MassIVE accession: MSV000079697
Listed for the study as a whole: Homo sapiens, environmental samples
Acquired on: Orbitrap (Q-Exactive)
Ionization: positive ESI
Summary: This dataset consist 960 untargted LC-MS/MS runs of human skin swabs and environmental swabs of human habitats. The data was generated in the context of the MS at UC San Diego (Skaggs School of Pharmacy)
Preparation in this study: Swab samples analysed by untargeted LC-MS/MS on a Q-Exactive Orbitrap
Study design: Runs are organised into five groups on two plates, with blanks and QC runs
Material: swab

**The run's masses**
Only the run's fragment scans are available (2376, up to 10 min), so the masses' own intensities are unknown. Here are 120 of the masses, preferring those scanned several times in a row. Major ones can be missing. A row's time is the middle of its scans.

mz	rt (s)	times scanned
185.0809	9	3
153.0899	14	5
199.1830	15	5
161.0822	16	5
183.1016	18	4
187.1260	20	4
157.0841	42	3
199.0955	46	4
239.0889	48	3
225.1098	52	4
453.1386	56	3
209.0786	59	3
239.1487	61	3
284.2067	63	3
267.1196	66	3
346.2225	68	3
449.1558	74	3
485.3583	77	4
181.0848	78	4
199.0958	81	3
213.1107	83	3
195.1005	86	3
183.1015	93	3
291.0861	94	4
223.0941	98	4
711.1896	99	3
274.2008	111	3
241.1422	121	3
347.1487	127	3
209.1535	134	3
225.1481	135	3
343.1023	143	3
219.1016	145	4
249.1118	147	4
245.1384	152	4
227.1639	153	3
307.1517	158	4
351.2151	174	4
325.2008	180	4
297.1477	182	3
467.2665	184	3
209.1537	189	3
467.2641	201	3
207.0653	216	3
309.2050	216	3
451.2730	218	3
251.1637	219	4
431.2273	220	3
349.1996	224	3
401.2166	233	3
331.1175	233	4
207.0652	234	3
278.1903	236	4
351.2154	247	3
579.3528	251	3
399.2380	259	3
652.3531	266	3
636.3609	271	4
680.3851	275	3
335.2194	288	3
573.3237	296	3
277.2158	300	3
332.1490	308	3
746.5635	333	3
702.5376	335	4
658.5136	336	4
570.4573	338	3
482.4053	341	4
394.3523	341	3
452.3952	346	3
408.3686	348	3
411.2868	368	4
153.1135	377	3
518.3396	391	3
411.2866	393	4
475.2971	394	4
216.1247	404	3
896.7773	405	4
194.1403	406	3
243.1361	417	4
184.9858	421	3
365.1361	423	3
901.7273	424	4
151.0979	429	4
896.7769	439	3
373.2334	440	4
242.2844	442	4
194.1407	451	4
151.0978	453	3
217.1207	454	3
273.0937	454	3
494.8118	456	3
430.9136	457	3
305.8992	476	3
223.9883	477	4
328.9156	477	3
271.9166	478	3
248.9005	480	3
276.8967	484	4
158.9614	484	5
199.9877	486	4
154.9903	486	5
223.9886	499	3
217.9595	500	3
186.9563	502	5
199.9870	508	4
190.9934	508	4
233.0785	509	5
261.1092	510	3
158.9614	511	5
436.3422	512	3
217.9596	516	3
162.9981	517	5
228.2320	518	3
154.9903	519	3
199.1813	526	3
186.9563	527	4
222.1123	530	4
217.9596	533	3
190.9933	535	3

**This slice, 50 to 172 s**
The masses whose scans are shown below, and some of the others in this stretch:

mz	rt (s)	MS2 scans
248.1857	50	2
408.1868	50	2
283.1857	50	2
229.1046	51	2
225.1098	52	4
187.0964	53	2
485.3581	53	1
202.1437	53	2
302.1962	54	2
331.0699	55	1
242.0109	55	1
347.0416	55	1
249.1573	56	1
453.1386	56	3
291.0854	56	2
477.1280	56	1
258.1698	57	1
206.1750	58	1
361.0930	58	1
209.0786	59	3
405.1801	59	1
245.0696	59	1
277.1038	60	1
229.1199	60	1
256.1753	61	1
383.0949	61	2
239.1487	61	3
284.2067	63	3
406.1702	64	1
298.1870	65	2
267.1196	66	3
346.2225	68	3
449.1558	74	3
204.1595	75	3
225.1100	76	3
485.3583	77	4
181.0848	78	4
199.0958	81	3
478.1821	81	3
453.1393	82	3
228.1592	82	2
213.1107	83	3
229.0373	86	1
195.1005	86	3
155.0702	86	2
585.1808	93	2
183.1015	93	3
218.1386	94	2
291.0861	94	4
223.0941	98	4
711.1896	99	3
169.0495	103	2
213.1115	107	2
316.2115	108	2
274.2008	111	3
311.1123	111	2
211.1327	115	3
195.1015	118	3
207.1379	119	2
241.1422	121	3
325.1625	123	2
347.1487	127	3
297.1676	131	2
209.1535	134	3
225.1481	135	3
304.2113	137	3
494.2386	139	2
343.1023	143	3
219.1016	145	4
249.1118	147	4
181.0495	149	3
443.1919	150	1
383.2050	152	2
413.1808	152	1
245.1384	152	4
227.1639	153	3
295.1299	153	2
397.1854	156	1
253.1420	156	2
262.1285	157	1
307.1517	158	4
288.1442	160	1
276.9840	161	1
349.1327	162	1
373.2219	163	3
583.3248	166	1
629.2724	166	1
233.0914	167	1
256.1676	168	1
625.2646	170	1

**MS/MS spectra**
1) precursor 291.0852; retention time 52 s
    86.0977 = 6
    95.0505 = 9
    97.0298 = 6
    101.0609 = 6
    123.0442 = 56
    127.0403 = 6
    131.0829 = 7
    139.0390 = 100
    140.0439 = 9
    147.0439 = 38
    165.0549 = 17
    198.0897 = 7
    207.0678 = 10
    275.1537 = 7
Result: Tentatively epicatechin, Oc1cc(O)c2c(c1)OC(c1ccc(O)c(O)c1)C(O)C2 or a related isomer (C15H14O6, [M+H]+). A better scan would help confirm this. Confidence 0.52.
Annotated peaks: 123.0442: C7H7O2+; 139.0390: C7H7O3+; 147.0439: C9H7O2+; 165.0549: C9H9O3+
Ranked candidates for C15H14O6 [M+H]+: epicatechin, Oc1cc(O)c2c(c1)OC(c1ccc(O)c(O)c1)C(O)C2 (32%); 3`,4,4`,5,7-Pentahydroxyflavan, Oc1cc(O)c2c(c1)OC(c1ccc(O)c(O)c1)CC2O (4%); not listed (64%)

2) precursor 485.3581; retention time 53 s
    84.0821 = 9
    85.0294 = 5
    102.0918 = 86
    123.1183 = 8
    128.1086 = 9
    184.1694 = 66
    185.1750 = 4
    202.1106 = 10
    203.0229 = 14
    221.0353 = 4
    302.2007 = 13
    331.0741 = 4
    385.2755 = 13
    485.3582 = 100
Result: C26H49N2O6+; most likely C26H48N2O6 as [M+H]+. No structure assigned. A better scan would help confirm this. Confidence 0.71.
Annotated peaks: 85.0294: C4H5O2+; 102.0918: C5H12NO+; 184.1694: C11H22NO+; 202.1106: C12H14N2O+•; 385.2755: C25H37O3+; 485.3582: precursor
Ranked candidates for C26H48N2O6 [M+H]+: CC1(C)CC(OC(=O)CCC(=O)OC2CC(C)(C)N(CCO)C(C)(C)C2)CC(C)(C)N1CCO (18%); CC(O)N1C(C)(C)CC(OC(=O)CCC(=O)OC2CC(C)(C)N(C(C)O)C(C)(C)C2)CC1(C)C (4%); not listed (78%)

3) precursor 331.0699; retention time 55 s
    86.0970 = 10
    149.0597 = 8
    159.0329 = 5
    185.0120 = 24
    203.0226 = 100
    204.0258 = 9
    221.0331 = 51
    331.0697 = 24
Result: Ranked ion formulas (unconfirmed): C11H15N4O6S+ 0.24. Neutral losses: C6H10O4 to 185.0120. Low-mass fragments fit 86.0970 C5H12N+.

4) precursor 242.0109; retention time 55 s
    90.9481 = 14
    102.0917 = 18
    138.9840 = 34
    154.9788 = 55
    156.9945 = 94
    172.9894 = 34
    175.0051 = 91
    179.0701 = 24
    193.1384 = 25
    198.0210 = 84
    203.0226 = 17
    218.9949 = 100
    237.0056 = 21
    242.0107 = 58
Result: Likely iron adduct ion: FeC8H12NO4+. Confidence 0.91.

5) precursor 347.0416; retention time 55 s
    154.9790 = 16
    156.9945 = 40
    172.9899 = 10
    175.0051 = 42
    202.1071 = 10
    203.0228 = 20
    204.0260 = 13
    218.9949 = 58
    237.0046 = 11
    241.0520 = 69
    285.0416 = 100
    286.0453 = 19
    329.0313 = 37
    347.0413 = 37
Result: Likely metal adduct ion. Confidence 0.59.

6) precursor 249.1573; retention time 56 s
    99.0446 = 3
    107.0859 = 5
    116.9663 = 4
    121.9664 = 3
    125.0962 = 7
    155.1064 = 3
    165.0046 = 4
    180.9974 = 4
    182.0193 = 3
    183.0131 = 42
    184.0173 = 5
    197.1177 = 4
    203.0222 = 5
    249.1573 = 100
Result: Ion formula C12H22N2NaO2+; adduct and structure open. A better scan would help confirm this.

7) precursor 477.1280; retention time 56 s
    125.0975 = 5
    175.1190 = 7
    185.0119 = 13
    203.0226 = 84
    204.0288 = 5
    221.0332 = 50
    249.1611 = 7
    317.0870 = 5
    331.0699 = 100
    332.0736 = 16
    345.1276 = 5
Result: Likely metal adduct ion. Confidence 0.73.

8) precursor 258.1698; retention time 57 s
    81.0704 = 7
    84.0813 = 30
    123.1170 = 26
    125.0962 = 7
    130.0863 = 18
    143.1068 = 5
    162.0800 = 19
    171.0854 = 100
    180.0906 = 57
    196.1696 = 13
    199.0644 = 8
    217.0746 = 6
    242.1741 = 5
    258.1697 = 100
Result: Best ion formula, uncertain: C13H24NO4+. A better scan would help confirm this.

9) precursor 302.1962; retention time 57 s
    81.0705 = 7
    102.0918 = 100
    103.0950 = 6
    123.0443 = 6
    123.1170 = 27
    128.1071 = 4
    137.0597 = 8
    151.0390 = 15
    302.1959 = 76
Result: [M+H]+ of C15H27NO5, probably CC1(C)CC(OC(=O)CCC(=O)O)CC(C)(C)N1CCO. Confidence 0.71.
Annotated peaks: 81.0705: C6H9+; 102.0918: C5H12NO+; 123.0443: C7H7O2+; 123.1170: C9H15+; 128.1071: C7H14NO+; 137.0597: C8H9O2+; 151.0390: C8H7O3+; 302.1959: precursor
Ranked candidates for C15H27NO5 [M+H]+: CC1(C)CC(OC(=O)CCC(=O)O)CC(C)(C)N1CCO (71%); not listed (29%)

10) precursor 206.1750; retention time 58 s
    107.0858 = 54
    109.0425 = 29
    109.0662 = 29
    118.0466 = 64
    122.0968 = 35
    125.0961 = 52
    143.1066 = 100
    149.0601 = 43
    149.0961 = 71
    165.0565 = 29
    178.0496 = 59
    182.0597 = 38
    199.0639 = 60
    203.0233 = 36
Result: Best ion formula, uncertain: C10H24NO3+. Much of the strong signal is not assigned to this ion.

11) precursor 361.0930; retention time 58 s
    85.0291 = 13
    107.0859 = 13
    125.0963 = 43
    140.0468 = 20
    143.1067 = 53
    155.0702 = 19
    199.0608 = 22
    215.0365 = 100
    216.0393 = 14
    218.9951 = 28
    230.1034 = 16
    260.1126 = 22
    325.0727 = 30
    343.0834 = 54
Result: Neutral losses: H2O to 343.0834, 2 H2O to 325.0727, C6H10O4 to 215.0365. Low-mass fragments fit 107.0859 C8H11+, 85.0291 C4H5O2+.

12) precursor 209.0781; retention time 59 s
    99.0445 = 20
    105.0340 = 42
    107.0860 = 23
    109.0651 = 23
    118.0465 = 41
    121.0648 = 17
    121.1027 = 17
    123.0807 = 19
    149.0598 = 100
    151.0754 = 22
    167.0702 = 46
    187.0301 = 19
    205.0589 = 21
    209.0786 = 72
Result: C9H14NaO4+; most likely C9H14O4 as [M+Na]+. No structure assigned. A better scan would help confirm this. Confidence 0.81.
Annotated peaks: 99.0445: C5H7O2+; 105.0340: C7H5O+; 107.0860: C8H11+; 109.0651: C7H9O+; 121.0648: C8H9O+; 149.0598: C9H9O2+; 151.0754: C9H11O2+; 167.0702: C9H11O3+; 209.0786: precursor

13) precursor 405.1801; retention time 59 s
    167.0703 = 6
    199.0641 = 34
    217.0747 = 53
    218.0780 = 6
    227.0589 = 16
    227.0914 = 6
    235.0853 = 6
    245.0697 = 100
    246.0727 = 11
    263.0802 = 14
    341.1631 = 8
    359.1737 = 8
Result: Ranked ion formulas (unconfirmed): C16H29N4O6S+ 0.32.

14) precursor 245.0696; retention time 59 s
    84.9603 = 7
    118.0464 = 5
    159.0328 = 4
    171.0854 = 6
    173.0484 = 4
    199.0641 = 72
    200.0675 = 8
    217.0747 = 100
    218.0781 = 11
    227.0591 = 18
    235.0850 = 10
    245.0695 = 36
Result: Likely metal adduct ion. Confidence 0.85.

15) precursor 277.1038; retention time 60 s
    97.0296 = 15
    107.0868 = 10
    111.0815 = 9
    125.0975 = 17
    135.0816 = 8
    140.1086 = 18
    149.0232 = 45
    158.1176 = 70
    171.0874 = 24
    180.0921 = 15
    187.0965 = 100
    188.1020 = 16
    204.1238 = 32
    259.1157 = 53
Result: No annotation.

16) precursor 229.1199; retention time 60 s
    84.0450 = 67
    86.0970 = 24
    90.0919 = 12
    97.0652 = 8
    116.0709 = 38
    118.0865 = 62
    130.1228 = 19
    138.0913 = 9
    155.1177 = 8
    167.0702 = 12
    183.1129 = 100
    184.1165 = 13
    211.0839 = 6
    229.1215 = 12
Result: Low-mass fragments fit 118.0865 C5H12NO2+, 116.0709 C5H10NO2+, 97.0652 C6H9O+, 90.0919 C4H12NO+, 86.0970 C5H12N+, 84.0450 C4H6NO+. Possible markers: 86.0970 (leucine or isoleucine immonium), 84.0450 (glutamate or glutamine fragment).

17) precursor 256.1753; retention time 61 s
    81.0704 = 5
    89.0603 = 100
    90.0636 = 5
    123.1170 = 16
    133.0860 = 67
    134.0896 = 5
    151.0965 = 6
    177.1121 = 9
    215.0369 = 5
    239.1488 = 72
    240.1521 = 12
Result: [M+NH4]+ of C10H22O6, probably pentaethylene glycol, OCCOCCOCCOCCOCCO. Confidence 0.79. Likely class: Organooxygen compounds.
Annotated peaks: 81.0704: C6H9+; 89.0603: C4H9O2+; 123.1170: C9H15+; 133.0860: C6H13O3+; 151.0965: C6H15O4+; 177.1121: C8H17O4+; 239.1488: C10H23O6+ loss of NH3
Ranked candidates for C10H22O6 [M+NH4]+: pentaethylene glycol, OCCOCCOCCOCCOCCO (79%); not listed (21%)

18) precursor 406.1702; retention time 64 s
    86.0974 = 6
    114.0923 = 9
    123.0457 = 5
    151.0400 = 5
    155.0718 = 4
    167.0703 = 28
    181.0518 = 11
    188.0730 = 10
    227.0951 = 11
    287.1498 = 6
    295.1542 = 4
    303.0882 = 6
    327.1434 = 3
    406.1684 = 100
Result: Low-mass fragments fit 114.0923 C6H12NO+, 86.0974 C5H12N+. Possible markers: 86.0974 (leucine or isoleucine immonium).

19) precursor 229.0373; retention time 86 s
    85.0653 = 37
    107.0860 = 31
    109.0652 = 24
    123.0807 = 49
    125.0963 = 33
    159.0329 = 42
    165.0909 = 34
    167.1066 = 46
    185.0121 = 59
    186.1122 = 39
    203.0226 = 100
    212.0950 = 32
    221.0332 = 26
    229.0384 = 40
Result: Low-mass fragments fit 109.0652 C7H9O+, 85.0653 C5H9O+.

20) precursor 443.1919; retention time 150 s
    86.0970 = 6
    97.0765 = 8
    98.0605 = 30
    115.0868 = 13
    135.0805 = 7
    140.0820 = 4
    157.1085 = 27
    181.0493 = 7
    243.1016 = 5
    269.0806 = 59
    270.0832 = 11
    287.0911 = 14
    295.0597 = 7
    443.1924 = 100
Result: Ranked ion formulas (unconfirmed): C22H27N4O6+ 0.86. If right, neutral C22H26N4O6, [M+H]+. Assuming C22H27N4O6+: assigned product ions: 295.0597 C17H11O5+, 287.0911 C16H15O5+, 269.0806 C16H13O4+, 243.1016 C15H15O3+, 181.0493 C9H9O4+, 157.1085 C6H13N4O+, 140.0820 C6H10N3O+, 115.0868 C5H11N2O+, 98.0605 C5H8NO+, 97.0765 C5H9N2+, 86.0970 C5H12N+.

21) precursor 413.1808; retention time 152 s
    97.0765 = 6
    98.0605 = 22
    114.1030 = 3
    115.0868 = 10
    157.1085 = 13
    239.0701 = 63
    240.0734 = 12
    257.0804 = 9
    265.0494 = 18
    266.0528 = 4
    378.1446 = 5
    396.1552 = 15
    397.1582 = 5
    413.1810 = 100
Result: Best ion formula, uncertain: C21H25N4O5+. Confidence 0.62.
Annotated peaks: 97.0765: C5H9N2+; 98.0605: C5H8NO+; 114.1030: C5H12N3+; 115.0868: C5H11N2O+; 157.1085: C6H13N4O+; 239.0701: C15H11O3+; 257.0804: C15H13O4+; 265.0494: C16H9O4+; 378.1446: C21H20N3O4+ loss of H2O + NH3; 396.1552: C21H22N3O5+ loss of NH3; 413.1810: precursor
Ranked candidates for C21H24N4O5 [M+H]+: N=C(N)NCCCCNC(=O)C1c2cc(C(=O)O)ccc2OC1c1ccc(O)cc1 (in silico) (12%); not listed (88%)

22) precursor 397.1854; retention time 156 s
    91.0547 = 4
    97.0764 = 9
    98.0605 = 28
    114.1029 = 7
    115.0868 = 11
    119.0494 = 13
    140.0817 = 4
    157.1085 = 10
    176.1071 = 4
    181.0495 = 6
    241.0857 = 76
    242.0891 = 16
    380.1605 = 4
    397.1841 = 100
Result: Ranked ion formulas (unconfirmed): C21H25N4O4+ 0.25. Low-mass fragments fit 157.1085 C6H13N4O+, 140.0817 C6H10N3O+, 115.0868 C5H11N2O+, 98.0605 C5H8NO+, 97.0764 C5H9N2+, 91.0547 C7H7+.

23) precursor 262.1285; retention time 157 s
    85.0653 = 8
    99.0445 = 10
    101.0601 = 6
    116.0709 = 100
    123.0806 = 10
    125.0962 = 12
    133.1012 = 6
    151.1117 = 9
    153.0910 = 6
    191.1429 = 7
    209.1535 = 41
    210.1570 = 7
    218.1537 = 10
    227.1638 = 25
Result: C11H20NO6+; most likely C11H19NO6 as [M+H]+. No structure assigned. Confidence 0.71.
Annotated peaks: 85.0653: C5H9O+; 99.0445: C5H7O2+; 101.0601: C5H9O2+; 116.0709: C5H10NO2+; 133.1012: C10H13+; 151.1117: C10H15O+; 153.0910: C9H13O2+

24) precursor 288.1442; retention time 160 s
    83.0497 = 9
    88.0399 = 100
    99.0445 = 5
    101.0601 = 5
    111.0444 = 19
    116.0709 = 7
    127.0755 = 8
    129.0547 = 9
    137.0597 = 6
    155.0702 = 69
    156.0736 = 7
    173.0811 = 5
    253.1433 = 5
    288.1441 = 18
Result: Best ion formula, uncertain: C13H22NO6+. A better scan would help confirm this. Confidence 0.84.
Annotated peaks: 83.0497: C5H7O+; 88.0399: C3H6NO2+; 99.0445: C5H7O2+; 101.0601: C5H9O2+; 111.0444: C6H7O2+; 116.0709: C5H10NO2+; 127.0755: C7H11O2+; 129.0547: C6H9O3+; 137.0597: C8H9O2+; 155.0702: C8H11O3+; 173.0811: C8H13O4+; 288.1441: precursor

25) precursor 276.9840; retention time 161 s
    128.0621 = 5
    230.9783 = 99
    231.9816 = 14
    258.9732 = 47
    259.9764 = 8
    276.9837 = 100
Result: Likely inorganic or metal-containing ion. Confidence 0.80.

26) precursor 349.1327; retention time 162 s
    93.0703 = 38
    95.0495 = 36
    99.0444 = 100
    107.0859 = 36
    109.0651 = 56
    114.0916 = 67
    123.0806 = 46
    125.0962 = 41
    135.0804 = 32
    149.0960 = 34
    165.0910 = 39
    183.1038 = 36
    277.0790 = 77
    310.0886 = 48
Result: Low-mass fragments fit 114.0916 C6H12NO+, 109.0651 C7H9O+, 107.0859 C8H11+, 99.0444 C5H7O2+, 95.0495 C6H7O+, 93.0703 C7H9+.

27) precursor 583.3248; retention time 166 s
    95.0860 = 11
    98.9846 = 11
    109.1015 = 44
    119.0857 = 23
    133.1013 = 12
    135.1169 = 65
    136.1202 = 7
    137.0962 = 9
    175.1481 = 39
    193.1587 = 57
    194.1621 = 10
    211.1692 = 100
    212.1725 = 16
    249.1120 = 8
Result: Low-mass fragments fit 135.1169 C10H15+, 133.1013 C10H13+, 119.0857 C9H11+, 109.1015 C8H13+, 95.0860 C7H11+.

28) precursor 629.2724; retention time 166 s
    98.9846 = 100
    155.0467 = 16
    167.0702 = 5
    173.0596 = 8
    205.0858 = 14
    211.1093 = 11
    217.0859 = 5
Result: Ranked ion formulas (unconfirmed): C35H42NaO9+ 0.20.

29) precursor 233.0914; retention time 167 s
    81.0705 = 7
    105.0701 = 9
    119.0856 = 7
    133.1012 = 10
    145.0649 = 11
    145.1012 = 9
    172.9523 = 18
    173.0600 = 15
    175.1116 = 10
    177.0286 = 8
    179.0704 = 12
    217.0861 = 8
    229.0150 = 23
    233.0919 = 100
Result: Best ion formula, uncertain: C8H19NaO4P+. This ion alone may not settle the call.

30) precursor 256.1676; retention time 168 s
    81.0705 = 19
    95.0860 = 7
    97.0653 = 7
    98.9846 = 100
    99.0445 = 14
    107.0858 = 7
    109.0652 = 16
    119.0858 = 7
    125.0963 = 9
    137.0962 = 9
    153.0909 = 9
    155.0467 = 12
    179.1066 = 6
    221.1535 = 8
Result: Ranked ion formulas (unconfirmed): C10H27NO4P+ 0.35. Low-mass fragments fit 119.0858 C9H11+, 109.0652 C7H9O+, 107.0858 C8H11+, 99.0445 C5H7O2+, 97.0653 C6H9O+, 95.0860 C7H11+, 81.0705 C6H9+.

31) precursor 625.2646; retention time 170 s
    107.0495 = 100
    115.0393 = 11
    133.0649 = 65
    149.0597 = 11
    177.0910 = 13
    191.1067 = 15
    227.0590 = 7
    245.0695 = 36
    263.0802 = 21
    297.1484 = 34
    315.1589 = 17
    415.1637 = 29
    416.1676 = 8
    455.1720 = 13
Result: Low-mass fragments fit 115.0393 C5H7O3+, 107.0495 C7H7O+.

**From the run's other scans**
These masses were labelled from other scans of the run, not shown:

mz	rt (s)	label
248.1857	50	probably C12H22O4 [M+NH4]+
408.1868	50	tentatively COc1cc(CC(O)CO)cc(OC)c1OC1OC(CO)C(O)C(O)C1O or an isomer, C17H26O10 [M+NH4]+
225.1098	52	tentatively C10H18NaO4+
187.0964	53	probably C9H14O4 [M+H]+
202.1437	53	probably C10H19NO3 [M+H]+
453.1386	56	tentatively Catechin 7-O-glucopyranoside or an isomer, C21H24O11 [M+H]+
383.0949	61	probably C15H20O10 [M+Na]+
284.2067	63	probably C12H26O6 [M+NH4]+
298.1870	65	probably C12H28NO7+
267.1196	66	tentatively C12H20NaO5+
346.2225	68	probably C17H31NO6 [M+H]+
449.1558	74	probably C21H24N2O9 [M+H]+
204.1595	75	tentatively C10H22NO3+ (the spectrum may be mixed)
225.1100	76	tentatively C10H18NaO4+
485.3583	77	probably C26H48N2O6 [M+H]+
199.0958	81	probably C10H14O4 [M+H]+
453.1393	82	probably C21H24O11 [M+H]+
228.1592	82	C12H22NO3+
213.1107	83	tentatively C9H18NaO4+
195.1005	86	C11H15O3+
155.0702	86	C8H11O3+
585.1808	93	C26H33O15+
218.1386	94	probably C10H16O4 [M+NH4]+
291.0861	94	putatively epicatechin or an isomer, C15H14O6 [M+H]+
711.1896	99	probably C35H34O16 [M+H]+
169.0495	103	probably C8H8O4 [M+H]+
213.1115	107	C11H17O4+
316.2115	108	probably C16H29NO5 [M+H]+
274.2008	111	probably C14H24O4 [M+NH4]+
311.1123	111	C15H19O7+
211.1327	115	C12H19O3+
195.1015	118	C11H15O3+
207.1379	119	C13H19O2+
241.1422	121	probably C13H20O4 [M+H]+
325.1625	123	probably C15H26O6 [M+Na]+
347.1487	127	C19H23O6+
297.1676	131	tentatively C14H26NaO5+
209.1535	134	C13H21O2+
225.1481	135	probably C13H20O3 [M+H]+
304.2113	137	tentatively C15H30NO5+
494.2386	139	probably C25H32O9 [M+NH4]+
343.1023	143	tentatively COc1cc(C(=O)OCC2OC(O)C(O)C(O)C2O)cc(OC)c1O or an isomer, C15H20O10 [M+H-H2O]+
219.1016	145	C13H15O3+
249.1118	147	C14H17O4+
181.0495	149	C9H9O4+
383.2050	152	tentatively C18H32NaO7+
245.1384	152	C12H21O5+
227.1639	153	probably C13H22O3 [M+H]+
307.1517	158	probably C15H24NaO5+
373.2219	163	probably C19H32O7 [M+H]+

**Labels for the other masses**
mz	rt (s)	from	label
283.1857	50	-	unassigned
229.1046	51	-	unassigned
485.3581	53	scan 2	probably C26H48N2O6 [M+H]+
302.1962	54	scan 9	likely CC1(C)CC(OC(=O)CCC(=O)O)CC(C)(C)N1CCO, C15H27NO5 [M+H]+, usually a lab contaminant
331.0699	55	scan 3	unassigned
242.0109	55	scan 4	probably an iron adduct ion
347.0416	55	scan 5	probably a metal adduct ion
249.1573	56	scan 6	probably C12H22N2NaO2+
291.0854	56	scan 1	tentatively epicatechin or an isomer, C15H14O6 [M+H]+
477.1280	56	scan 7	probably a metal adduct ion
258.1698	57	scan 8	tentatively C13H24NO4+
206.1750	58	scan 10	tentatively C10H24NO3+ (the spectrum may be mixed)
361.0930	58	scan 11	unassigned
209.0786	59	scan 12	probably C9H14O4 [M+Na]+
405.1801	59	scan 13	unassigned
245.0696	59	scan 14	probably a metal adduct ion
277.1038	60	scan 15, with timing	probably [M+K]+ of the molecule that gives 256.1753 (likely pentaethylene glycol), usually a lab contaminant
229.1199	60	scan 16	unassigned
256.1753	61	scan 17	likely pentaethylene glycol, C10H22O6 [M+NH4]+, usually a lab contaminant
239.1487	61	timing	probably [M+H]+ of the molecule that gives 256.1753 (likely pentaethylene glycol), usually a lab contaminant
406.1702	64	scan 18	unassigned
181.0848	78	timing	probably [M+H-H2O]+ of the molecule that gives 199.0958 (C10H14O4)
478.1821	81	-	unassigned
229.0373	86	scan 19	unassigned
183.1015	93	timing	probably [M+H-H2O]+ of the molecule that gives 218.1386 (C10H16O4)
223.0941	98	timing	probably [M+Na]+ of the molecule that gives 218.1386 (C10H16O4)
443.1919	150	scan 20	unassigned
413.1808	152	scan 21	tentatively C21H25N4O5+
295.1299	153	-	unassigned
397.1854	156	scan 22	unassigned
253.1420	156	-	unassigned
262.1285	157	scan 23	probably C11H19NO6 [M+H]+
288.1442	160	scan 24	tentatively C13H22NO6+
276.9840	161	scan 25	probably an inorganic or metal-containing ion
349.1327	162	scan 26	unassigned
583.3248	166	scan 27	unassigned
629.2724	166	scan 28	unassigned
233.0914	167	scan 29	tentatively C8H19NaO4P+
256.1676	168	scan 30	unassigned
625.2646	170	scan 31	unassigned

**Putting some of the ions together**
- At 61 s, 3 masses probably come from one molecule, likely pentaethylene glycol (C10H22O6), usually a lab contaminant: 256.1753 [M+NH4]+, 239.1487 [M+H]+ and 277.1038 [M+K]+.
- At 81 s, 2 masses probably come from one molecule, C10H14O4: 199.0958 [M+H]+ and 181.0848 [M+H-H2O]+.
- At 94 s, 3 masses probably come from one molecule, C10H16O4: 218.1386 [M+NH4]+, 223.0941 [M+Na]+ and 183.1015 [M+H-H2O]+.